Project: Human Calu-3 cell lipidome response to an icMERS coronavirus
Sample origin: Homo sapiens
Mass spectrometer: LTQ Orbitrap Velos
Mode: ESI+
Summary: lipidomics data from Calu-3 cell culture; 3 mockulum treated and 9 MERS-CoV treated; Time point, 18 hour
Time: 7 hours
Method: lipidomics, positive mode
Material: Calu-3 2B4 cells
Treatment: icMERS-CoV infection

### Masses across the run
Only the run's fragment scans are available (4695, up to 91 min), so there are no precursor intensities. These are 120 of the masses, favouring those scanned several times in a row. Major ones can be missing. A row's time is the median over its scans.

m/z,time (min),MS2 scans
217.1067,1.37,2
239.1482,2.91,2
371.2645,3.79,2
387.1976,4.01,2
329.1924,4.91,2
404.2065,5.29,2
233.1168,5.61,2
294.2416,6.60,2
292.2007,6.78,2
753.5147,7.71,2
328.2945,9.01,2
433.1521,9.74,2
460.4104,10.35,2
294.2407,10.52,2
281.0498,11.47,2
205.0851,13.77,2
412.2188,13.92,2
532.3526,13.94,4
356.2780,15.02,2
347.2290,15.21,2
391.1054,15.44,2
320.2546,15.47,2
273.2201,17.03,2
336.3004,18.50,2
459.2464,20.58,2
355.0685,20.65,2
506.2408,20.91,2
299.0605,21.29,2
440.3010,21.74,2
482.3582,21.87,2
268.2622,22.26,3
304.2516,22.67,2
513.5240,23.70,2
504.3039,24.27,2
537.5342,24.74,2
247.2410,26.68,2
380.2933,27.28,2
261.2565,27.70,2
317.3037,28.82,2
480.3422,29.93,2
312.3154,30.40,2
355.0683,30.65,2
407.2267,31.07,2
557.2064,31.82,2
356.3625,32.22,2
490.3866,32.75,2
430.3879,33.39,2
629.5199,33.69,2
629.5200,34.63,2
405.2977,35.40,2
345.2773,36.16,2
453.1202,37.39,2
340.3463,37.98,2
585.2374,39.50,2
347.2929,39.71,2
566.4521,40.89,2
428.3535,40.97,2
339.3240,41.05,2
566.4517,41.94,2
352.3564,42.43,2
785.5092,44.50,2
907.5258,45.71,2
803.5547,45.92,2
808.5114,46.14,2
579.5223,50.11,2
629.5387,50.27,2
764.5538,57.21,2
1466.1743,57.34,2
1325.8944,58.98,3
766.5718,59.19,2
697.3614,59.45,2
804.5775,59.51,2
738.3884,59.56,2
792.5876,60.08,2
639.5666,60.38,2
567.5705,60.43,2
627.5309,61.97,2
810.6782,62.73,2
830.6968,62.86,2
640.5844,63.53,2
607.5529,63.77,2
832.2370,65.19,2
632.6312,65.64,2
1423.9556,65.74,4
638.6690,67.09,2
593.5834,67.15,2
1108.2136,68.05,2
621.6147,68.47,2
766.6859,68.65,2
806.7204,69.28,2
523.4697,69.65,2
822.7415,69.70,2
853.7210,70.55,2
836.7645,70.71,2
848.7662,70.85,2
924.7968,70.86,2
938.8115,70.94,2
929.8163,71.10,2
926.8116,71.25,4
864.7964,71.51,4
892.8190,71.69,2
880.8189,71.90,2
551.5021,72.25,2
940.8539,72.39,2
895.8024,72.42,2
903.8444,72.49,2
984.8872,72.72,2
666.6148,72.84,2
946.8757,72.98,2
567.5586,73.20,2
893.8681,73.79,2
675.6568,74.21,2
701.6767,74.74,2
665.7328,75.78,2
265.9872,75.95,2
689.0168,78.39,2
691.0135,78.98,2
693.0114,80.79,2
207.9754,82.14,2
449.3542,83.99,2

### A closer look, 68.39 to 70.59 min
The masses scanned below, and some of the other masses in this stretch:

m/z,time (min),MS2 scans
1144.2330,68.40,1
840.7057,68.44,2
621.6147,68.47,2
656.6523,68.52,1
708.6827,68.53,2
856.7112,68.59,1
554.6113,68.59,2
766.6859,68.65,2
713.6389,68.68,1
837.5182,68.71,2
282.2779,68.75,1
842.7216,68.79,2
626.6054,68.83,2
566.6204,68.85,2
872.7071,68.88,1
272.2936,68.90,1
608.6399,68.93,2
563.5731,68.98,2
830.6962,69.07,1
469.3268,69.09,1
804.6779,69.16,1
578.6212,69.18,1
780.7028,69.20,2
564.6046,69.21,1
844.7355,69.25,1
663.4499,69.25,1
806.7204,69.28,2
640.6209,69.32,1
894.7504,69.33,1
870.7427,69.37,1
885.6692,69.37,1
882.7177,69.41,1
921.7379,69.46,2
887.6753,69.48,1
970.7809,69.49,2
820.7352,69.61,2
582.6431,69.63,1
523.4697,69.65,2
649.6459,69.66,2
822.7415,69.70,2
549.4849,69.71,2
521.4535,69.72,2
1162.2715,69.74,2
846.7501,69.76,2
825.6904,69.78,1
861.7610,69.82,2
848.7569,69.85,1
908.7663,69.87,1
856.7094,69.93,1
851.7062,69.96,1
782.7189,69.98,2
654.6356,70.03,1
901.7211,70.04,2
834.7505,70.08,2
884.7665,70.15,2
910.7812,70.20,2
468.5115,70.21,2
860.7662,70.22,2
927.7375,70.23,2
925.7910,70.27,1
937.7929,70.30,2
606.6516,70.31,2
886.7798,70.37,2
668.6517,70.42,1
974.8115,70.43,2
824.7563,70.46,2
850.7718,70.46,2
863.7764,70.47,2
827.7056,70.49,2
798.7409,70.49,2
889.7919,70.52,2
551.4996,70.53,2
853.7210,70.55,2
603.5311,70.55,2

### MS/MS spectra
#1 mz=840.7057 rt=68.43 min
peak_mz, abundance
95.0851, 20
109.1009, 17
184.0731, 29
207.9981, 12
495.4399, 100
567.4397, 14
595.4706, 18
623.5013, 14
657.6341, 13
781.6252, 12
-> Level 3: TG 50:6 | C53H90O6 | [M+NH4]+. Sum composition; the individual chains are not resolved.
Fragment ions: 657.6341 = C48H81+ | 623.5013 = C41H67O4+ | 595.4706 = C39H63O4+ | 567.4397 = C37H59O4+ | 495.4399 = C31H59O4+ | 109.1009 = C8H13+ | 95.0851 = C7H11+

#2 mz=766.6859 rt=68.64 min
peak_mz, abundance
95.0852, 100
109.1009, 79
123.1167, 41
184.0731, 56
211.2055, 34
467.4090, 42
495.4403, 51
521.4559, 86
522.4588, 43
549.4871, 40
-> Level 3: TG 44:1 | C47H88O6 | [M+NH4]+.
Fragment ions: 549.4871 = C35H65O4+ | 521.4559 = C33H61O4+ | 495.4403 = C31H59O4+ | 467.4090 = C29H55O4+ | 211.2055 = C14H27O+ | 123.1167 = C9H15+ | 109.1009 = C8H13+ | 95.0852 = C7H11+

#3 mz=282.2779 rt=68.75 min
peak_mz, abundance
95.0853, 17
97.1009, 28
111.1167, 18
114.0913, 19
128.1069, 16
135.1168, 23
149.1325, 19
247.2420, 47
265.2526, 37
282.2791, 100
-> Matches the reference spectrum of FA 18:1 amide: C18H35NO, ion [M+H]+. Belongs to fatty acid amide.
Fragment ions: 282.2791 = C18H36NO+ (precursor) | 265.2526 = C18H33O+ (loss of NH3) | 247.2420 = C18H31+ (loss of H2O + NH3) | 149.1325 = C11H17+ | 135.1168 = C10H15+ | 128.1069 = C7H14NO+ | 114.0913 = C6H12NO+ | 111.1167 = C8H15+ | 97.1009 = C7H13+ | 95.0853 = C7H11+

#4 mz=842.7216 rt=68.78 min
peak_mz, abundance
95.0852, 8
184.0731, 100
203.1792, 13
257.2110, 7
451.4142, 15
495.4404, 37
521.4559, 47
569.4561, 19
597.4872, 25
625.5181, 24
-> Level 3: TG 50:5 | C53H92O6 | [M+NH4]+. Only the total of carbons and double bonds is known.
Fragment ions: 625.5181 = C41H69O4+ | 597.4872 = C39H65O4+ | 569.4561 = C37H61O4+ | 521.4559 = C33H61O4+ | 495.4404 = C31H59O4+ | 451.4142 = C29H55O3+ | 257.2110 = C15H29O3+ | 203.1792 = C15H23+ | 95.0852 = C7H11+

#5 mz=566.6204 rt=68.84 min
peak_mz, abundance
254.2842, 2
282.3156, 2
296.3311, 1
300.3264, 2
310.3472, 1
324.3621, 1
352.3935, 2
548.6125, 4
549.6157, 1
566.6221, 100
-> Ion C38H80NO+, likely [M+H]+ of C38H79NO; structure open. Estimated probability 0.95.
Fragment ions: 566.6221 = C38H80NO+ (precursor) | 548.6125 = C38H78N+ (loss of H2O) | 352.3935 = C24H50N+ | 324.3621 = C22H46N+ | 310.3472 = C21H44N+ | 300.3264 = C19H42NO+ | 296.3311 = C20H42N+ | 282.3156 = C19H40N+ | 254.2842 = C17H36N+

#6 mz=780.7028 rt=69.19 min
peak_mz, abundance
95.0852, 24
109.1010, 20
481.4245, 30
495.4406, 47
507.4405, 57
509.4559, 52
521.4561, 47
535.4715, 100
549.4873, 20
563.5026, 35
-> [M+NH4]+ of TG 45:1, C48H90O6 (rule-based lipid annotation). Sum composition; the individual chains are not resolved.
Fragment ions: 563.5026 = C36H67O4+ | 549.4873 = C35H65O4+ | 535.4715 = C34H63O4+ | 521.4561 = C33H61O4+ | 509.4559 = C32H61O4+ | 507.4405 = C32H59O4+ | 495.4406 = C31H59O4+ | 481.4245 = C30H57O4+ | 109.1010 = C8H13+ | 95.0852 = C7H11+

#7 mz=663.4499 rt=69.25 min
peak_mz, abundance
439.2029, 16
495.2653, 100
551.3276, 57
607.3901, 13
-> [M+H]+ of Tris(2,4-di-tert-butylphenyl)phosphate (C42H63O4P); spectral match. CC(C)(C)c1ccc(OP(=O)(Oc2ccc(C(C)(C)C)cc2C(C)(C)C)Oc2ccc(C(C)(C)C)cc2C(C)(C)C)c(C(C)(C)C)c1. Belongs to Organic acids and derivatives > Organic phosphoric acids and derivatives.
Fragment ions: 607.3901 = C38H56O4P+ (loss of C4H8) | 551.3276 = C34H48O4P+ | 495.2653 = C30H40O4P+ | 439.2029 = C26H32O4P+

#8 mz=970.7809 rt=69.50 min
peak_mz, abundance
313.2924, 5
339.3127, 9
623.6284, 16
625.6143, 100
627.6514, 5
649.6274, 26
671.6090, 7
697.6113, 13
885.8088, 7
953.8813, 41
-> Ion formula probably C63H104NO6+.
Fragment ions: 697.6113 = C46H81O4+ | 649.6274 = C46H81O+ | 625.6143 = C40H81O4+

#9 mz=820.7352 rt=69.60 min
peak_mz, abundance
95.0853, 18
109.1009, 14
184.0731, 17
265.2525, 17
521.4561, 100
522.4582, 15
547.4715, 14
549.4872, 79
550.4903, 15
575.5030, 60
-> [M+NH4]+ of TG 48:2, C51H94O6 (rule-based lipid annotation). Only the total of carbons and double bonds is known.
Fragment ions: 575.5030 = C37H67O4+ | 549.4872 = C35H65O4+ | 547.4715 = C35H63O4+ | 521.4561 = C33H61O4+ | 265.2525 = C18H33O+ | 109.1009 = C8H13+ | 95.0853 = C7H11+

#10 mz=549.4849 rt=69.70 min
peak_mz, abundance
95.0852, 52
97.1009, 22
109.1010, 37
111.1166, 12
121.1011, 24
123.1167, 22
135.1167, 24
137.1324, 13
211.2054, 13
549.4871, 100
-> The ion is C35H65O4+. Estimated probability 0.99. Likely class: Glycerolipids.
Fragment ions: 549.4871 = C35H65O4+ (precursor) | 211.2054 = C14H27O+ | 137.1324 = C10H17+ | 135.1167 = C10H15+ | 123.1167 = C9H15+ | 121.1011 = C9H13+ | 111.1166 = C8H15+ | 109.1010 = C8H13+ | 97.1009 = C7H13+ | 95.0852 = C7H11+

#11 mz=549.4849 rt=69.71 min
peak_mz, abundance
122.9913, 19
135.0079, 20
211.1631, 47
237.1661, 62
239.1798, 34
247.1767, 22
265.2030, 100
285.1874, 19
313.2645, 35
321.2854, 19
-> The ion is C35H65O4+. A better scan would help confirm this.

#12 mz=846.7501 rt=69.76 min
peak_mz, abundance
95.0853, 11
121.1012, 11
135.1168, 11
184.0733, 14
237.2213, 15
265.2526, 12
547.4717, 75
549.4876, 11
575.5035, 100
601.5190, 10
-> triacylglycerol; TG 50:3; C53H96O6; [M+NH4]+. Sum composition; the individual chains are not resolved.
Fragment ions: 601.5190 = C39H69O4+ | 575.5035 = C37H67O4+ | 549.4876 = C35H65O4+ | 547.4717 = C35H63O4+ | 265.2526 = C18H33O+ | 237.2213 = C16H29O+ | 135.1168 = C10H15+ | 121.1012 = C9H13+ | 95.0853 = C7H11+

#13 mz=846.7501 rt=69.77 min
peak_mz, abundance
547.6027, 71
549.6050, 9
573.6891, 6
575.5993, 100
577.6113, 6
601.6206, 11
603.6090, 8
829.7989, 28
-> Ion formula probably C53H100NO6+. Estimated probability 0.64.
Fragment ions: 603.6090 = C41H79O2+

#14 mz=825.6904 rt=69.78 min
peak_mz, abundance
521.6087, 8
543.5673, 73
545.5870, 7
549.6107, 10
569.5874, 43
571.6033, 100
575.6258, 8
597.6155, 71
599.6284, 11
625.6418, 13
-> Ion formula probably C51H94NaO6+. A better scan would help confirm this.

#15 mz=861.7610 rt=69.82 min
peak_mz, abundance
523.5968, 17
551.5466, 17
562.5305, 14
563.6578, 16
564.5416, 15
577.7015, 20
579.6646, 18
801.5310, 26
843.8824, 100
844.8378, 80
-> Ion formula probably C53H101N2O6+. This ion alone may not settle the call.

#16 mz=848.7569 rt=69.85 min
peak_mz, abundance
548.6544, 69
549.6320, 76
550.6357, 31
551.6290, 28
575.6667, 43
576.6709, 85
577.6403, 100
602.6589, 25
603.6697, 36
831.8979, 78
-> Ion formula probably C53H100NO6+. The selected precursor is its M+2 isotope peak.

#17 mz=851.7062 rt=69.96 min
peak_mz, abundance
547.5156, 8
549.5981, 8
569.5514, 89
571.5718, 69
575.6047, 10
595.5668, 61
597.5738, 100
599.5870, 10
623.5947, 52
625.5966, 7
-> Ion formula probably C53H96NaO6+. Estimated probability 0.89. Likely class: Glycerolipids. A better scan would help confirm this.
Fragment ions: 623.5947 = C40H79O4+ | 595.5668 = C38H75O4+ | 569.5514 = C36H73O4+ | 549.5981 = C38H77O+

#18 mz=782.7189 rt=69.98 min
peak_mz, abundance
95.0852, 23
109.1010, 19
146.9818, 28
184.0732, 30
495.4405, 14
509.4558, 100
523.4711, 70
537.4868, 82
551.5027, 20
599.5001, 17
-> [M+NH4]+ of TG 45:0, C48H92O6 (rule-based lipid annotation). Only the total of carbons and double bonds is known.
Fragment ions: 551.5027 = C35H67O4+ | 537.4868 = C34H65O4+ | 523.4711 = C33H63O4+ | 509.4558 = C32H61O4+ | 495.4405 = C31H59O4+ | 109.1010 = C8H13+ | 95.0852 = C7H11+

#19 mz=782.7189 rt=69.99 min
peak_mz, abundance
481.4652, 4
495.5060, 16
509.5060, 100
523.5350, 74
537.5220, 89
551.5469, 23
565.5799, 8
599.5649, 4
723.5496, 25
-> Ion formula probably C48H96NO6+.

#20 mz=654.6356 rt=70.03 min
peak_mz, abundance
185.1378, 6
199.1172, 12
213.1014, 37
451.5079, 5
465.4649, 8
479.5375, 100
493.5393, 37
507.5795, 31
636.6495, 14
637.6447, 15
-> Ion formula probably C41H84NO4+. A better scan would help confirm this.

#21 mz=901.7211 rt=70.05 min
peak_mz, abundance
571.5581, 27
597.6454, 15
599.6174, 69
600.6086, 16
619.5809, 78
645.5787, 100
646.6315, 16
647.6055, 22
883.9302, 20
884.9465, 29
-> Ion formula probably C57H98NaO6+. A better scan would help confirm this.

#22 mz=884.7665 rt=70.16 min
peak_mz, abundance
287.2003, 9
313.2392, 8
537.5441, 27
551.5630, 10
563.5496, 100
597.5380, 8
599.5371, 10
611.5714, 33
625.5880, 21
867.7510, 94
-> Ion formula probably C56H102NO6+. A better scan would help confirm this.

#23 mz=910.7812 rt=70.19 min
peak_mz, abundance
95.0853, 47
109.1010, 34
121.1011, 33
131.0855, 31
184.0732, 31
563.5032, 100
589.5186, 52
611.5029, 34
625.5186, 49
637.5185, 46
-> [M+NH4]+ of TG 55:6, C58H100O6 (rule-based lipid annotation).
Fragment ions: 637.5185 = C42H69O4+ | 625.5186 = C41H69O4+ | 611.5029 = C40H67O4+ | 589.5186 = C38H69O4+ | 563.5032 = C36H67O4+ | 131.0855 = C10H11+ | 121.1011 = C9H13+ | 109.1010 = C8H13+ | 95.0853 = C7H11+

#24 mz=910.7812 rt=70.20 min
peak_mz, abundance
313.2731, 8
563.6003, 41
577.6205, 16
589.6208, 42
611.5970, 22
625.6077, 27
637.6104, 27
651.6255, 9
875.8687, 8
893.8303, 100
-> Ion formula probably C58H104NO6+.

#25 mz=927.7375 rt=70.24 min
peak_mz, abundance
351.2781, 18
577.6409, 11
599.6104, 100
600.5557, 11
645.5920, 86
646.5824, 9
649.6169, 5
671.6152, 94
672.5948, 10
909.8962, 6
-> Ion formula probably C59H100NaO6+.
Fragment ions: 671.6152 = C41H83O6+ | 645.5920 = C44H78NaO+

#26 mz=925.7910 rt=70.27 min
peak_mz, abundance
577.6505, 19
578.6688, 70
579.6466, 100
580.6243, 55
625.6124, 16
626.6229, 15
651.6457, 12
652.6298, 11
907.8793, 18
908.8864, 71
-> Ion formula probably C58H105N2O6+. This ion alone may not settle the call.

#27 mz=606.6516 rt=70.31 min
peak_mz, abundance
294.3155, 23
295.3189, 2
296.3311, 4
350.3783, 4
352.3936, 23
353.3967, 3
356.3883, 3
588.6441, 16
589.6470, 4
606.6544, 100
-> Ion formula probably C41H84NO+. Estimated probability 0.61.
Candidates for C41H83NO [M+H]+, with the chance of each: CCCCCCCCC=CCCCCCCCC[N+](C)([O-])CCCCCCCCCCCCCCCCCCCCCC (in silico) 19% | not listed 81%
Fragment ions: 606.6544 = C41H84NO+ (precursor) | 588.6441 = C41H82N+ (loss of H2O) | 356.3883 = C23H50NO+ | 352.3936 = C24H50N+ | 350.3783 = C24H48N+ | 296.3311 = C20H42N+ | 294.3155 = C20H40N+

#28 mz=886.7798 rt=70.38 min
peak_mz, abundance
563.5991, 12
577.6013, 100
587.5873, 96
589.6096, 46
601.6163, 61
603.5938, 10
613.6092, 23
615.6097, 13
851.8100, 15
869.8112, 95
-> The ion is C56H104NO6+. A better scan would help confirm this.

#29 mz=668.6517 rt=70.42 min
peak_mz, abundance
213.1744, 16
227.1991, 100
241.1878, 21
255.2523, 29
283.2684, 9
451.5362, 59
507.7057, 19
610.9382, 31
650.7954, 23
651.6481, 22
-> Ion formula probably C42H86NO4+.

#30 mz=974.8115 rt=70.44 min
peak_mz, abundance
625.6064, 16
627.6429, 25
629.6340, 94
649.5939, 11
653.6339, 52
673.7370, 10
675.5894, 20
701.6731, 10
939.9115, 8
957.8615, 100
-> Ion formula probably C63H108NO6+.

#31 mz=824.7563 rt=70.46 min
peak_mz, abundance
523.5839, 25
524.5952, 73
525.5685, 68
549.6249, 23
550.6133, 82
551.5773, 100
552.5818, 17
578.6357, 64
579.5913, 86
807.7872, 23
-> Ion formula probably C51H100NO6+. The selected precursor is its M+2 isotope peak.

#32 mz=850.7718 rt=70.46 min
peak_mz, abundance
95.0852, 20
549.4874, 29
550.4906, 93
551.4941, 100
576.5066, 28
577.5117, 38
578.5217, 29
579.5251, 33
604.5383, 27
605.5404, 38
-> Ion formula probably C53H102NO6+. The selected precursor is its M+2 isotope peak.

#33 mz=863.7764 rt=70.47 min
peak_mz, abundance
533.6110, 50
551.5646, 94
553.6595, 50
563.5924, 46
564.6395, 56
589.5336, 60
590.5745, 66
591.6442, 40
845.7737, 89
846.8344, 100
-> Ion formula probably C53H103N2O6+. This ion alone may not settle the call.

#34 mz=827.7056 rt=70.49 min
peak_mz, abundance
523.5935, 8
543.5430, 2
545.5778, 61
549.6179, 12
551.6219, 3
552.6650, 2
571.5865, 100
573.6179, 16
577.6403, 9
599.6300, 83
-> The ion is C51H96NaO6+. A better scan would help confirm this.

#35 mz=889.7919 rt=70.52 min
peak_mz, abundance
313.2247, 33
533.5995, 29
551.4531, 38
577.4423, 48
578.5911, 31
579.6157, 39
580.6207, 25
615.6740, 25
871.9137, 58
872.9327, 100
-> Ion formula probably C55H105N2O6+. This ion alone may not settle the call.

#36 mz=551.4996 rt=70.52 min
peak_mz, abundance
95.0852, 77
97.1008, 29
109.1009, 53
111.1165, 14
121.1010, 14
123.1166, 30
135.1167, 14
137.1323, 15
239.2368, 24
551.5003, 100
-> Ion formula probably C35H67O4+. A better scan would help confirm this. Estimated probability 0.65.
Fragment ions: 551.5003 = C35H67O4+ (precursor) | 239.2368 = C16H31O+ | 137.1323 = C10H17+ | 135.1167 = C10H15+ | 123.1166 = C9H15+ | 121.1010 = C9H13+ | 111.1165 = C8H15+ | 109.1009 = C8H13+ | 97.1008 = C7H13+ | 95.0852 = C7H11+

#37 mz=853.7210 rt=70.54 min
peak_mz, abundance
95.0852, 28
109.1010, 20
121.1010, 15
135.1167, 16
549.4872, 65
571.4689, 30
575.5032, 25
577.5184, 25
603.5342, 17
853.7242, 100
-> Ion formula probably C53H98NaO6+.
Fragment ions: 853.7242 = C53H98NaO6+ (precursor) | 575.5032 = C37H67O4+ | 571.4689 = C35H64NaO4+ | 135.1167 = C10H15+ | 121.1010 = C9H13+ | 109.1010 = C8H13+ | 95.0852 = C7H11+

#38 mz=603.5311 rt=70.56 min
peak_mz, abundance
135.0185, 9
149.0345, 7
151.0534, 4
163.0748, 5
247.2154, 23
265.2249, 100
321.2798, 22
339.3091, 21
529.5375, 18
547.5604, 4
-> The ion is C39H71O4+. A better scan would help confirm this.

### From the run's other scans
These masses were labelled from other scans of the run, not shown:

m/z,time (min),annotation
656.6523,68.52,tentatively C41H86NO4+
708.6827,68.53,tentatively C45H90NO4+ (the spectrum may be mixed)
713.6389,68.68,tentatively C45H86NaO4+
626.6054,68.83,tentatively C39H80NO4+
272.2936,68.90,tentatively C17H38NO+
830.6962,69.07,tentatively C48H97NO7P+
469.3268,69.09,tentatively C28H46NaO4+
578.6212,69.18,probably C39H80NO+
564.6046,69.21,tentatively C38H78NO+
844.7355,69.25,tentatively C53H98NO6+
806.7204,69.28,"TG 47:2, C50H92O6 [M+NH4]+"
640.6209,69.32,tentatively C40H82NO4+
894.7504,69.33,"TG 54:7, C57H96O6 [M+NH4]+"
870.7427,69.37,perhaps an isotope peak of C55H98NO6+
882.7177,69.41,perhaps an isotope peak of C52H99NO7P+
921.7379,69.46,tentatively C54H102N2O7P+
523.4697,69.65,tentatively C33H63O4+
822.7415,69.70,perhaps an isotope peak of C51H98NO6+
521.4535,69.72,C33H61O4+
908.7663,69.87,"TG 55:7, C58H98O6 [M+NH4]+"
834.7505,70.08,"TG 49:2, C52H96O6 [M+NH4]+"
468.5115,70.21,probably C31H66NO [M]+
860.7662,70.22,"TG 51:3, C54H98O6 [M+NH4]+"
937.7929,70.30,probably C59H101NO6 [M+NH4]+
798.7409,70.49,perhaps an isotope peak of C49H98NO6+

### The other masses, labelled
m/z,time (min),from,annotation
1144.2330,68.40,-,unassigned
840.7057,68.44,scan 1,"TG 50:6, C53H90O6 [M+NH4]+"
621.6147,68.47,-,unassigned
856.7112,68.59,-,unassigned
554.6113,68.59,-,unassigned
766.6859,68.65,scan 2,"TG 44:1, C47H88O6 [M+NH4]+"
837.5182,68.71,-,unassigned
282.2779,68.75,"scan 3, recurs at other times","putatively FA 18:1 amide, C18H35NO [M+H]+, usually a lab contaminant (perhaps background, or a peak's tail)"
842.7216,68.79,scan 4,"TG 50:5, C53H92O6 [M+NH4]+"
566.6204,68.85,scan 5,probably C38H79NO [M+H]+
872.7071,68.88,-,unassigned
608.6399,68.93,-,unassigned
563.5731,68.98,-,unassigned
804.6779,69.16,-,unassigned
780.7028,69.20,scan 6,"TG 45:1, C48H90O6 [M+NH4]+"
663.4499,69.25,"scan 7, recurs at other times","putatively Tris(2,4-di-tert-butylphenyl)phosphate, C42H63O4P [M+H]+, usually a lab contaminant (perhaps background, or a peak's tail)"
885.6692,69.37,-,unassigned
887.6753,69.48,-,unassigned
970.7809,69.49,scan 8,tentatively C63H104NO6+
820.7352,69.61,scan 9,"TG 48:2, C51H94O6 [M+NH4]+"
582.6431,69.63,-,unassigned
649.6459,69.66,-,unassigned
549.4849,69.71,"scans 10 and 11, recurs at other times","C35H65O4+ (perhaps background, or a peak's tail)"
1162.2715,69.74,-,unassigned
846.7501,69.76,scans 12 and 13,"TG 50:3, C53H96O6 [M+NH4]+"
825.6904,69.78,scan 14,tentatively C51H94NaO6+
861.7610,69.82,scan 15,tentatively C53H101N2O6+
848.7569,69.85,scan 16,perhaps an isotope peak of C53H100NO6+
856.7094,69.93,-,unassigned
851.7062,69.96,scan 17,tentatively C53H96NaO6+
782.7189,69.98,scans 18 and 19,"TG 45:0, C48H92O6 [M+NH4]+"
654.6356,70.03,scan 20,tentatively C41H84NO4+
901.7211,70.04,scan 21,tentatively C57H98NaO6+
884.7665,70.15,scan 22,tentatively C56H102NO6+
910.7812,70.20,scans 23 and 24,"TG 55:6, C58H100O6 [M+NH4]+"
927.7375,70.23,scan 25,tentatively C59H100NaO6+
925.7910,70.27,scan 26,tentatively C58H105N2O6+
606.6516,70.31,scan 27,tentatively C41H84NO+
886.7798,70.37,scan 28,probably C56H104NO6+
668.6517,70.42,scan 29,tentatively C42H86NO4+
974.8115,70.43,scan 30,tentatively C63H108NO6+
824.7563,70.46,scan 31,perhaps an isotope peak of C51H100NO6+
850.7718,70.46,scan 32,perhaps an isotope peak of C53H102NO6+
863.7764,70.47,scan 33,tentatively C53H103N2O6+
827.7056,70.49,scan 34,probably C51H96NaO6+
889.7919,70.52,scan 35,tentatively C55H105N2O6+
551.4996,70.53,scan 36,tentatively C35H67O4+
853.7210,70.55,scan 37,tentatively C53H98NaO6+
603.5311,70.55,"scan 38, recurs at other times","probably C39H71O4+ (perhaps background, or a peak's tail)"